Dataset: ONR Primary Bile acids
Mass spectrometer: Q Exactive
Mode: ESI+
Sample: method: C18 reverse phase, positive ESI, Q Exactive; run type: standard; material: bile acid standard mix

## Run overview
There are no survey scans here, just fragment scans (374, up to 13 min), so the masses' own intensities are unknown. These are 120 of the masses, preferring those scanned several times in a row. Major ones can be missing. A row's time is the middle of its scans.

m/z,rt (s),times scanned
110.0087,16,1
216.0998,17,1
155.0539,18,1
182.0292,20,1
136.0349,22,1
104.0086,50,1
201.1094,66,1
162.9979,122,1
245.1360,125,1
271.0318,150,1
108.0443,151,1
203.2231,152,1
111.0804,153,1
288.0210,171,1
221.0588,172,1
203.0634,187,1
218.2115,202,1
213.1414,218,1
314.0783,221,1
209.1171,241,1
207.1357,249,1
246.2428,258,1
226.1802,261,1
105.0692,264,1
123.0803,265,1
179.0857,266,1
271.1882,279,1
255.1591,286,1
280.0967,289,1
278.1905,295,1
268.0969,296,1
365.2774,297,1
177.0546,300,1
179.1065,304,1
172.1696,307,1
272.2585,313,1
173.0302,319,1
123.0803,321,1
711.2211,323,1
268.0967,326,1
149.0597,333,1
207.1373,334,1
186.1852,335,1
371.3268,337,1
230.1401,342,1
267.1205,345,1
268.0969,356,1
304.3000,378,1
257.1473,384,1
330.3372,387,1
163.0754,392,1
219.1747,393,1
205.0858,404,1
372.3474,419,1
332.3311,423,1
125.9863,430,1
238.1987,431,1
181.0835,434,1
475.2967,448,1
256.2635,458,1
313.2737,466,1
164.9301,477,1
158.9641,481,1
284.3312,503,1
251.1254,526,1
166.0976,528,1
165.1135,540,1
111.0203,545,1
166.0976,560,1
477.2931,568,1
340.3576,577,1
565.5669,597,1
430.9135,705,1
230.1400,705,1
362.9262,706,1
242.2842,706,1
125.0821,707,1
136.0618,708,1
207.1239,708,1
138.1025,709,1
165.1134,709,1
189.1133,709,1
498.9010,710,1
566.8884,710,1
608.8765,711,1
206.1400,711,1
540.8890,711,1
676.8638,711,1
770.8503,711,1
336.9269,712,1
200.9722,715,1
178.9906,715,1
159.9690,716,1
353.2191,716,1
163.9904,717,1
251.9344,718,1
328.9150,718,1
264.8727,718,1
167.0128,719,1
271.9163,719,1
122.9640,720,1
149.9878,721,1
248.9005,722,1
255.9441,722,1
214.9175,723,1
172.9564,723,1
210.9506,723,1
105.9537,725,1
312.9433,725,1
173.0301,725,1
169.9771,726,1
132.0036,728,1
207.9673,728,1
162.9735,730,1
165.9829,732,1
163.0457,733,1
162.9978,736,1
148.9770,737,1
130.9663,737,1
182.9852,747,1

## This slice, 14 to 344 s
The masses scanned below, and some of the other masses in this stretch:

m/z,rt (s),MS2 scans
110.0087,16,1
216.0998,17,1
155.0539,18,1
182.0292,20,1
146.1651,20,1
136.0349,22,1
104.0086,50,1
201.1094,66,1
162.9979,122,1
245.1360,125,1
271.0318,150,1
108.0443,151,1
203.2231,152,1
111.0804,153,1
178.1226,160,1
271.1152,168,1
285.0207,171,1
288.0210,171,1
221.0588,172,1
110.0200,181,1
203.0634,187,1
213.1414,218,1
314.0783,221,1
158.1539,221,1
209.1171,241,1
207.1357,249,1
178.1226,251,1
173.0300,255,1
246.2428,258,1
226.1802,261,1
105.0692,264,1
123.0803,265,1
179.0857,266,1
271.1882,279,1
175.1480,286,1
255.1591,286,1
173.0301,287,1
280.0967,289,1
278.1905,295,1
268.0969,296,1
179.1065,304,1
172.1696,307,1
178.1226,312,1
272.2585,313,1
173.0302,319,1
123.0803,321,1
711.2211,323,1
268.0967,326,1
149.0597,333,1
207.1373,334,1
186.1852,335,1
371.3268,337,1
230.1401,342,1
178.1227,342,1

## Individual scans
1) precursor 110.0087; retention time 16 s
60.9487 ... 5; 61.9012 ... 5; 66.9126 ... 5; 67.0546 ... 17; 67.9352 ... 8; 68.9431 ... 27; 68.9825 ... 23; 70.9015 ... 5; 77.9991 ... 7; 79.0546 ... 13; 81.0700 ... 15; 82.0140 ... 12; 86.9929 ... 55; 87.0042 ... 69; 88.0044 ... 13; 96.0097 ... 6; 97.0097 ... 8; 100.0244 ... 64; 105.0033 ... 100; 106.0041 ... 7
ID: Reads as magnesium adduct ion (MgC3H4NO2+).

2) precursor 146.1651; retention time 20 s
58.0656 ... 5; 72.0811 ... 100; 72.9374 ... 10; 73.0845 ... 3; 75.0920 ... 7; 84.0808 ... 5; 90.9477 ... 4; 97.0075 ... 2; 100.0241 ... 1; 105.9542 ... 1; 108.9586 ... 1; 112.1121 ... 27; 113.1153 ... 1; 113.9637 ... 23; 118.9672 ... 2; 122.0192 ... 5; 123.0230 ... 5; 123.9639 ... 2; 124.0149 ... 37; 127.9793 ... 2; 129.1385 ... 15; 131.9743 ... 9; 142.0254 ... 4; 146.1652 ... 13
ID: [M+H]+ of C7H19N3: spermidine, NCCCCNCCCN.
Candidates for C7H19N3 [M+H]+, with the chance of each:
spermidine, NCCCCNCCCN 97%
something else 3%
Fragment ions:
146.1652 C7H20N3+ precursor
129.1385 C7H17N2+ (NH3 lost)
75.0920 C3H11N2+ (C4H9N lost)
72.0811 C4H10N+ (piece *CCCCN)
58.0656 C3H8N+ (C4H12N2 lost)

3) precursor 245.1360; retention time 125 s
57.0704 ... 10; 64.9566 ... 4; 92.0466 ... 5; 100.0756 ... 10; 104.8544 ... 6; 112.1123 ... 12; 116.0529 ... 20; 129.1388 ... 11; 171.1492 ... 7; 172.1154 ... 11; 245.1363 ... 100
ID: The ion is C10H22NaO5+. This ion alone may not settle the call.

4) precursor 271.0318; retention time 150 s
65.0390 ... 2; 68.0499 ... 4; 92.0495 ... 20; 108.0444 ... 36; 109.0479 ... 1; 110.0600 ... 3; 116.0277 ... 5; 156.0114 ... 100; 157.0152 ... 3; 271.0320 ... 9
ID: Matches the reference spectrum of sulfamethizole. Formula C9H10N4O2S2, ion [M+H]+, structure Cc1nnc(NS(=O)(=O)c2ccc(N)cc2)s1.
Fragment ions:
271.0320 C9H11N4O2S2+ precursor
156.0114 C6H6NO2S+ (piece *S(=O)(=O)c1ccc(N)cc1)
116.0277 C3H6N3S+
110.0600 C6H8NO+
108.0444 C6H6NO+
92.0495 C6H6N+ (piece *c1ccc(N)cc1)
68.0499 C4H6N+
65.0390 C5H5+

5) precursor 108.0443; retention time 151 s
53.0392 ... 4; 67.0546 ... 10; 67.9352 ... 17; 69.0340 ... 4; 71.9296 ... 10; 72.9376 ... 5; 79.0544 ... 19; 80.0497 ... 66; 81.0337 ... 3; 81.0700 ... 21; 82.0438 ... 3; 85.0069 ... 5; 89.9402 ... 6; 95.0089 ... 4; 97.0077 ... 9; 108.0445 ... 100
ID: The ion is C6H6NO+. This scan alone may not settle the call.

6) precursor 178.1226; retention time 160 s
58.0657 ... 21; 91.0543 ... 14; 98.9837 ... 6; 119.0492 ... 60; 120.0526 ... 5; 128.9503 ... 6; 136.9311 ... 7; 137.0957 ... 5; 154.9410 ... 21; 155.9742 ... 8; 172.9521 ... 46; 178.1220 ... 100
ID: The ion is C11H16NO+.
Candidates for C11H16NO [M]+, with the chance of each:
(2-formylphenyl)methyl-trimethylazanium, C[N+](C)(C)Cc1ccccc1C=O 24%
trimethyl(phenacyl)azanium, C[N+](C)(C)CC(=O)c1ccccc1 14%
(3-formylphenyl)methyl-trimethylazanium, C[N+](C)(C)Cc1cccc(C=O)c1 11%
(4-formylphenyl)methyl-trimethylazanium, C[N+](C)(C)Cc1ccc(C=O)cc1 5%
something else 46%
Fragment ions:
178.1220 C11H16NO+ precursor
137.0957 C9H13O+ (C2H3N lost)
119.0492 C8H7O+ (C3H9N lost)
91.0543 C7H7+ (C4H9NO lost)
58.0657 C3H8N+

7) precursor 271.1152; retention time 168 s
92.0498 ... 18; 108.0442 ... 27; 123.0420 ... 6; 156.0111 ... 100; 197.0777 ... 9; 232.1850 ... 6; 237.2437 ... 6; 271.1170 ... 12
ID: Fragments with one fitting formula: 108.0442 C6H6NO+, 92.0498 C6H6N+.

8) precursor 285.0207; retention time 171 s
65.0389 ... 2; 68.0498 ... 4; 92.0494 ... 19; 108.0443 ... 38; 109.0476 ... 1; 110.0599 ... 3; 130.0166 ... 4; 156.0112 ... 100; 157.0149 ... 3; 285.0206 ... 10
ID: Neutral formula C10H9ClN4O2S ([M+H]+); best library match Sulfachloropyridazine, SMILES Nc1ccc(S(=O)(=O)Nc2ccc(Cl)nn2)cc1. Ambiguous: Sulfaclozine (Nc1ccc(S(=O)(=O)Nc2cncc(Cl)n2)cc1) fits too.
Fragment ions:
285.0206 C10H10ClN4O2S+ precursor
156.0112 C6H6NO2S+
130.0166 C4H5ClN3+
110.0599 C6H8NO+
108.0443 C6H6NO+
92.0494 C6H6N+
68.0498 C4H6N+
65.0389 C5H5+

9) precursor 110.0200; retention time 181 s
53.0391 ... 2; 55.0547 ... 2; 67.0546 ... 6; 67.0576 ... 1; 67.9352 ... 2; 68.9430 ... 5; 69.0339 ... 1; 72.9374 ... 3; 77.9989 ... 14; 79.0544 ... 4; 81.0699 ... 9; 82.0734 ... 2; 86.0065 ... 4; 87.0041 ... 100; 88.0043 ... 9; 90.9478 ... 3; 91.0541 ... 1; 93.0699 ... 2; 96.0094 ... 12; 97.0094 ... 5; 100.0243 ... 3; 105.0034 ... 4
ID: No confident match or formula.

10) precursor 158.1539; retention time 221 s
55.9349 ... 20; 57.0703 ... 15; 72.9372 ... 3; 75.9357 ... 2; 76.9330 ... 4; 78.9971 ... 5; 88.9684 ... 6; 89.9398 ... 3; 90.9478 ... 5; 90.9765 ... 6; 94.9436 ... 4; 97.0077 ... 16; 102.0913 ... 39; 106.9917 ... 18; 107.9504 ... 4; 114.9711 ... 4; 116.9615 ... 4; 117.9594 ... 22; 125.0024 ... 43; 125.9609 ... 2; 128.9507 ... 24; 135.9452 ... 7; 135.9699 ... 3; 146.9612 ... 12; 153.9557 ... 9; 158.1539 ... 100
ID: Ion C9H20NO+, likely [M+H]+ of C9H19NO; structure open.

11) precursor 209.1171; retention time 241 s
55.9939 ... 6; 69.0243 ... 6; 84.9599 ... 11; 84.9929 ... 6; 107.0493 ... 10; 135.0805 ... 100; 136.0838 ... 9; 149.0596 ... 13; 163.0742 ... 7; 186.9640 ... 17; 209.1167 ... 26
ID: Ion C12H17O3+, likely [M+H]+ of C12H16O3; structure open.
Fragment ions:
209.1167 C12H17O3+ precursor
149.0596 C9H9O2+ (C3H8O lost)
135.0805 C9H11O+ (C3H6O2 lost)
107.0493 C7H7O+
84.9929 C3HO3+

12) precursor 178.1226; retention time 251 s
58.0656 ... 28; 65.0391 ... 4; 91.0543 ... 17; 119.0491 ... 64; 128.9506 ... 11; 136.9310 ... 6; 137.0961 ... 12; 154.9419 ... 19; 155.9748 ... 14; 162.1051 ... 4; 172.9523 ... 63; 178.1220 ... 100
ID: The ion is C11H16NO+.
Candidates for C11H16NO [M]+, with the chance of each:
(2-formylphenyl)methyl-trimethylazanium, C[N+](C)(C)Cc1ccccc1C=O 24%
trimethyl(phenacyl)azanium, C[N+](C)(C)CC(=O)c1ccccc1 14%
(3-formylphenyl)methyl-trimethylazanium, C[N+](C)(C)Cc1cccc(C=O)c1 11%
(4-formylphenyl)methyl-trimethylazanium, C[N+](C)(C)Cc1ccc(C=O)cc1 5%
something else 46%
Fragment ions:
178.1220 C11H16NO+ precursor
137.0961 C9H13O+ (C2H3N lost)
119.0491 C8H7O+ (C3H9N lost)
91.0543 C7H7+ (C4H9NO lost)
65.0391 C5H5+
58.0656 C3H8N+

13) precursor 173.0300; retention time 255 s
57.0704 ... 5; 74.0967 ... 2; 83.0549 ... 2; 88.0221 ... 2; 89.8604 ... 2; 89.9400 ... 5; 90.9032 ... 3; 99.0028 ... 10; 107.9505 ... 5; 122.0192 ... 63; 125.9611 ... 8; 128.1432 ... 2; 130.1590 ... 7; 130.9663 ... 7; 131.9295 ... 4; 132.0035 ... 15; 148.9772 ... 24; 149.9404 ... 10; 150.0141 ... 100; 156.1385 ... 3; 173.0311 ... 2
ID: Not annotated.

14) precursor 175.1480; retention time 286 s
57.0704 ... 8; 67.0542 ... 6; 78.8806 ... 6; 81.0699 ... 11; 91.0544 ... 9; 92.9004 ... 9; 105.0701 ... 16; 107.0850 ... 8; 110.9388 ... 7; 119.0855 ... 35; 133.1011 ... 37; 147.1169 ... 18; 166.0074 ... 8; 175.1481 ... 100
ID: The ion is C13H19+.
Candidates for C13H20O [M+H-H2O]+, with the chance of each:
2,5,5-trimethyl-1,3,6,7-tetrahydronaphthalen-2-ol, CC1(O)CC=C2C(=CCCC2(C)C)C1 12%
CC1=CC2=CC(O)CC(C)(C)C2CC1 (in silico) 3%
something else 85%
Fragment ions:
175.1481 C13H19+ precursor
147.1169 C11H15+ (C2H4 lost)
133.1011 C10H13+ (C3H6 lost)
119.0855 C9H11+ (C4H8 lost)
107.0850 C8H11+ (C5H8 lost)
105.0701 C8H9+ (C5H10 lost)
91.0544 C7H7+ (C6H12 lost)
81.0699 C6H9+ (C7H10 lost)
67.0542 C5H7+
57.0704 C4H9+

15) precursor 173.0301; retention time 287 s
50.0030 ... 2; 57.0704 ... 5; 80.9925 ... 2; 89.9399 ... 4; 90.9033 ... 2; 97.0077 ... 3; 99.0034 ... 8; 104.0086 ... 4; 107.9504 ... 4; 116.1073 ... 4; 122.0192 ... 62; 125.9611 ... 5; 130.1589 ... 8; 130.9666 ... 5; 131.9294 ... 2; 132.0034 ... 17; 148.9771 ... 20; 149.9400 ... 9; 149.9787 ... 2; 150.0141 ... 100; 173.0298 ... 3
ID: Unknown.

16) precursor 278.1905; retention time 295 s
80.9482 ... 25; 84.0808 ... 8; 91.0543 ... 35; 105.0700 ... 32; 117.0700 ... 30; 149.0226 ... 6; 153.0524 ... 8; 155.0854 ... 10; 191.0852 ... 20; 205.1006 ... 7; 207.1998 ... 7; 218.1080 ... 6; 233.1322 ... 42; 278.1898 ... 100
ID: The ion is C20H24N+.
Fragment ions:
278.1898 C20H24N+ precursor
233.1322 C18H17+ (C2H7N lost)
205.1006 C16H13+ (C4H11N lost)
191.0852 C15H11+ (C5H13N lost)
155.0854 C12H11+
117.0700 C9H9+
105.0700 C8H9+
91.0543 C7H7+
84.0808 C5H10N+

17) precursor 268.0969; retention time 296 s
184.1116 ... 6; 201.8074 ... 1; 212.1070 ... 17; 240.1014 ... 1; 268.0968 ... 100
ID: The ion is C16H14NO3+. Likely class: Coumarins and derivatives.
Fragment ions:
268.0968 C16H14NO3+ precursor
240.1014 C15H14NO2+ (CO lost)
212.1070 C14H14NO+ (C2O2 lost)
184.1116 C13H14N+ (C3O3 lost)

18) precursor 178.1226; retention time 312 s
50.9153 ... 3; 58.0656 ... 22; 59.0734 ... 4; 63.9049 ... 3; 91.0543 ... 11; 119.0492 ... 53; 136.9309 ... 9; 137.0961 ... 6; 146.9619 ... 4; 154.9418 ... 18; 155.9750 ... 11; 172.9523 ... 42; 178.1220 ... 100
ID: The ion is C11H16NO+.
Candidates for C11H16NO [M]+, with the chance of each:
(2-formylphenyl)methyl-trimethylazanium, C[N+](C)(C)Cc1ccccc1C=O 24%
trimethyl(phenacyl)azanium, C[N+](C)(C)CC(=O)c1ccccc1 14%
(3-formylphenyl)methyl-trimethylazanium, C[N+](C)(C)Cc1cccc(C=O)c1 11%
(4-formylphenyl)methyl-trimethylazanium, C[N+](C)(C)Cc1ccc(C=O)cc1 5%
something else 46%
Fragment ions:
178.1220 C11H16NO+ precursor
137.0961 C9H13O+ (C2H3N lost)
119.0492 C8H7O+ (C3H9N lost)
91.0543 C7H7+ (C4H9NO lost)
58.0656 C3H8N+

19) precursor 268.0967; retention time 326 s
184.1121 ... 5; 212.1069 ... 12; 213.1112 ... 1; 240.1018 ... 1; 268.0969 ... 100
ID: The ion is C16H14NO3+.
Fragment ions:
268.0969 C16H14NO3+ precursor
240.1018 C15H14NO2+ (CO lost)
212.1069 C14H14NO+ (C2O2 lost)
184.1121 C13H14N+ (C3O3 lost)

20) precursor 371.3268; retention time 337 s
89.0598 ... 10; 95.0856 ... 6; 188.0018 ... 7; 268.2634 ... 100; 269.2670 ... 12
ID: The ion is C21H43N2O3+.
Fragment ions:
268.2634 C17H34NO+
95.0856 C7H11+

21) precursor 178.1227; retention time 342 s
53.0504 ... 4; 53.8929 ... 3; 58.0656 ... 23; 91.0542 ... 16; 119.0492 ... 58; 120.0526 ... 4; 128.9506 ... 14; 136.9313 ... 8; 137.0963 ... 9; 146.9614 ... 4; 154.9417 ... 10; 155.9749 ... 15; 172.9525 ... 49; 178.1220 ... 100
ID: The ion is C11H16NO+.
Candidates for C11H16NO [M]+, with the chance of each:
(2-formylphenyl)methyl-trimethylazanium, C[N+](C)(C)Cc1ccccc1C=O 24%
trimethyl(phenacyl)azanium, C[N+](C)(C)CC(=O)c1ccccc1 14%
(3-formylphenyl)methyl-trimethylazanium, C[N+](C)(C)Cc1cccc(C=O)c1 11%
(4-formylphenyl)methyl-trimethylazanium, C[N+](C)(C)Cc1ccc(C=O)cc1 5%
something else 46%
Fragment ions:
178.1220 C11H16NO+ precursor
137.0963 C9H13O+ (C2H3N lost)
119.0492 C8H7O+ (C3H9N lost)
91.0542 C7H7+ (C4H9NO lost)
58.0656 C3H8N+

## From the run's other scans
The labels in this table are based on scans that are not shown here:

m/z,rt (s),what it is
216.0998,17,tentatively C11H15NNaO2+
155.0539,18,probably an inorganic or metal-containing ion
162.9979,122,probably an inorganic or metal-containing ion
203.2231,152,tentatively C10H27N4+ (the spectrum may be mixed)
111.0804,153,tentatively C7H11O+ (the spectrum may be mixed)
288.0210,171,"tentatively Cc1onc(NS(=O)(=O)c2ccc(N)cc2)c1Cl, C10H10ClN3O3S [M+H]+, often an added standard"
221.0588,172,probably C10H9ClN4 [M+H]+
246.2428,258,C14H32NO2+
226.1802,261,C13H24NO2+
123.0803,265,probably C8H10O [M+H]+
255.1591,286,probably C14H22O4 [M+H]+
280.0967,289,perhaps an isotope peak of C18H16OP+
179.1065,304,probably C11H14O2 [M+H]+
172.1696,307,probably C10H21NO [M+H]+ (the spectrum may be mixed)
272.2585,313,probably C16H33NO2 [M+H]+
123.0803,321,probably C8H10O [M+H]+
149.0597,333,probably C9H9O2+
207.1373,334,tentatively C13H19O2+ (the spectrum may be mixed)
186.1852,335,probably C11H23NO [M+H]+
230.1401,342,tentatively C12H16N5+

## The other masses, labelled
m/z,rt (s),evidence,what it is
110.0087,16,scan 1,probably a magnesium adduct ion
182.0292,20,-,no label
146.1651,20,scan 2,"spermidine, C7H19N3 [M+H]+"
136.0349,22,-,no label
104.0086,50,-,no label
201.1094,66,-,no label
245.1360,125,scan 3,probably C10H22NaO5+
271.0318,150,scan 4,"putatively sulfamethizole, C9H10N4O2S2 [M+H]+, often an added standard"
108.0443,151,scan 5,probably C6H6NO+
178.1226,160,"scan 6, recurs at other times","C11H16NO+ (perhaps background, or a peak's tail)"
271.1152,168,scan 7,no label
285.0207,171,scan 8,"putatively Sulfachloropyridazine or an isomer, C10H9ClN4O2S [M+H]+, often an added standard"
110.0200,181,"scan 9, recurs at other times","no label (perhaps background, or a peak's tail)"
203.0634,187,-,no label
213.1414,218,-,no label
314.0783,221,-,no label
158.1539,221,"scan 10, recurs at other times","probably C9H19NO [M+H]+ (perhaps background, or a peak's tail)"
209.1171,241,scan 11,probably C12H16O3 [M+H]+
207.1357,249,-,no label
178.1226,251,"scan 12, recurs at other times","C11H16NO+ (perhaps background, or a peak's tail)"
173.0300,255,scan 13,no label
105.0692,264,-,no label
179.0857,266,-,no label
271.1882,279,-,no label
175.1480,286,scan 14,C13H19+
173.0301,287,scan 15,no label
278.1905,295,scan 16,C20H24N+
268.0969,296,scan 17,C16H14NO3+
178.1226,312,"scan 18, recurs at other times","C11H16NO+ (perhaps background, or a peak's tail)"
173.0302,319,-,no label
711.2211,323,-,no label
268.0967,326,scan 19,C16H14NO3+
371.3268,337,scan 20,C21H43N2O3+
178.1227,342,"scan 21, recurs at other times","C11H16NO+ (perhaps background, or a peak's tail)"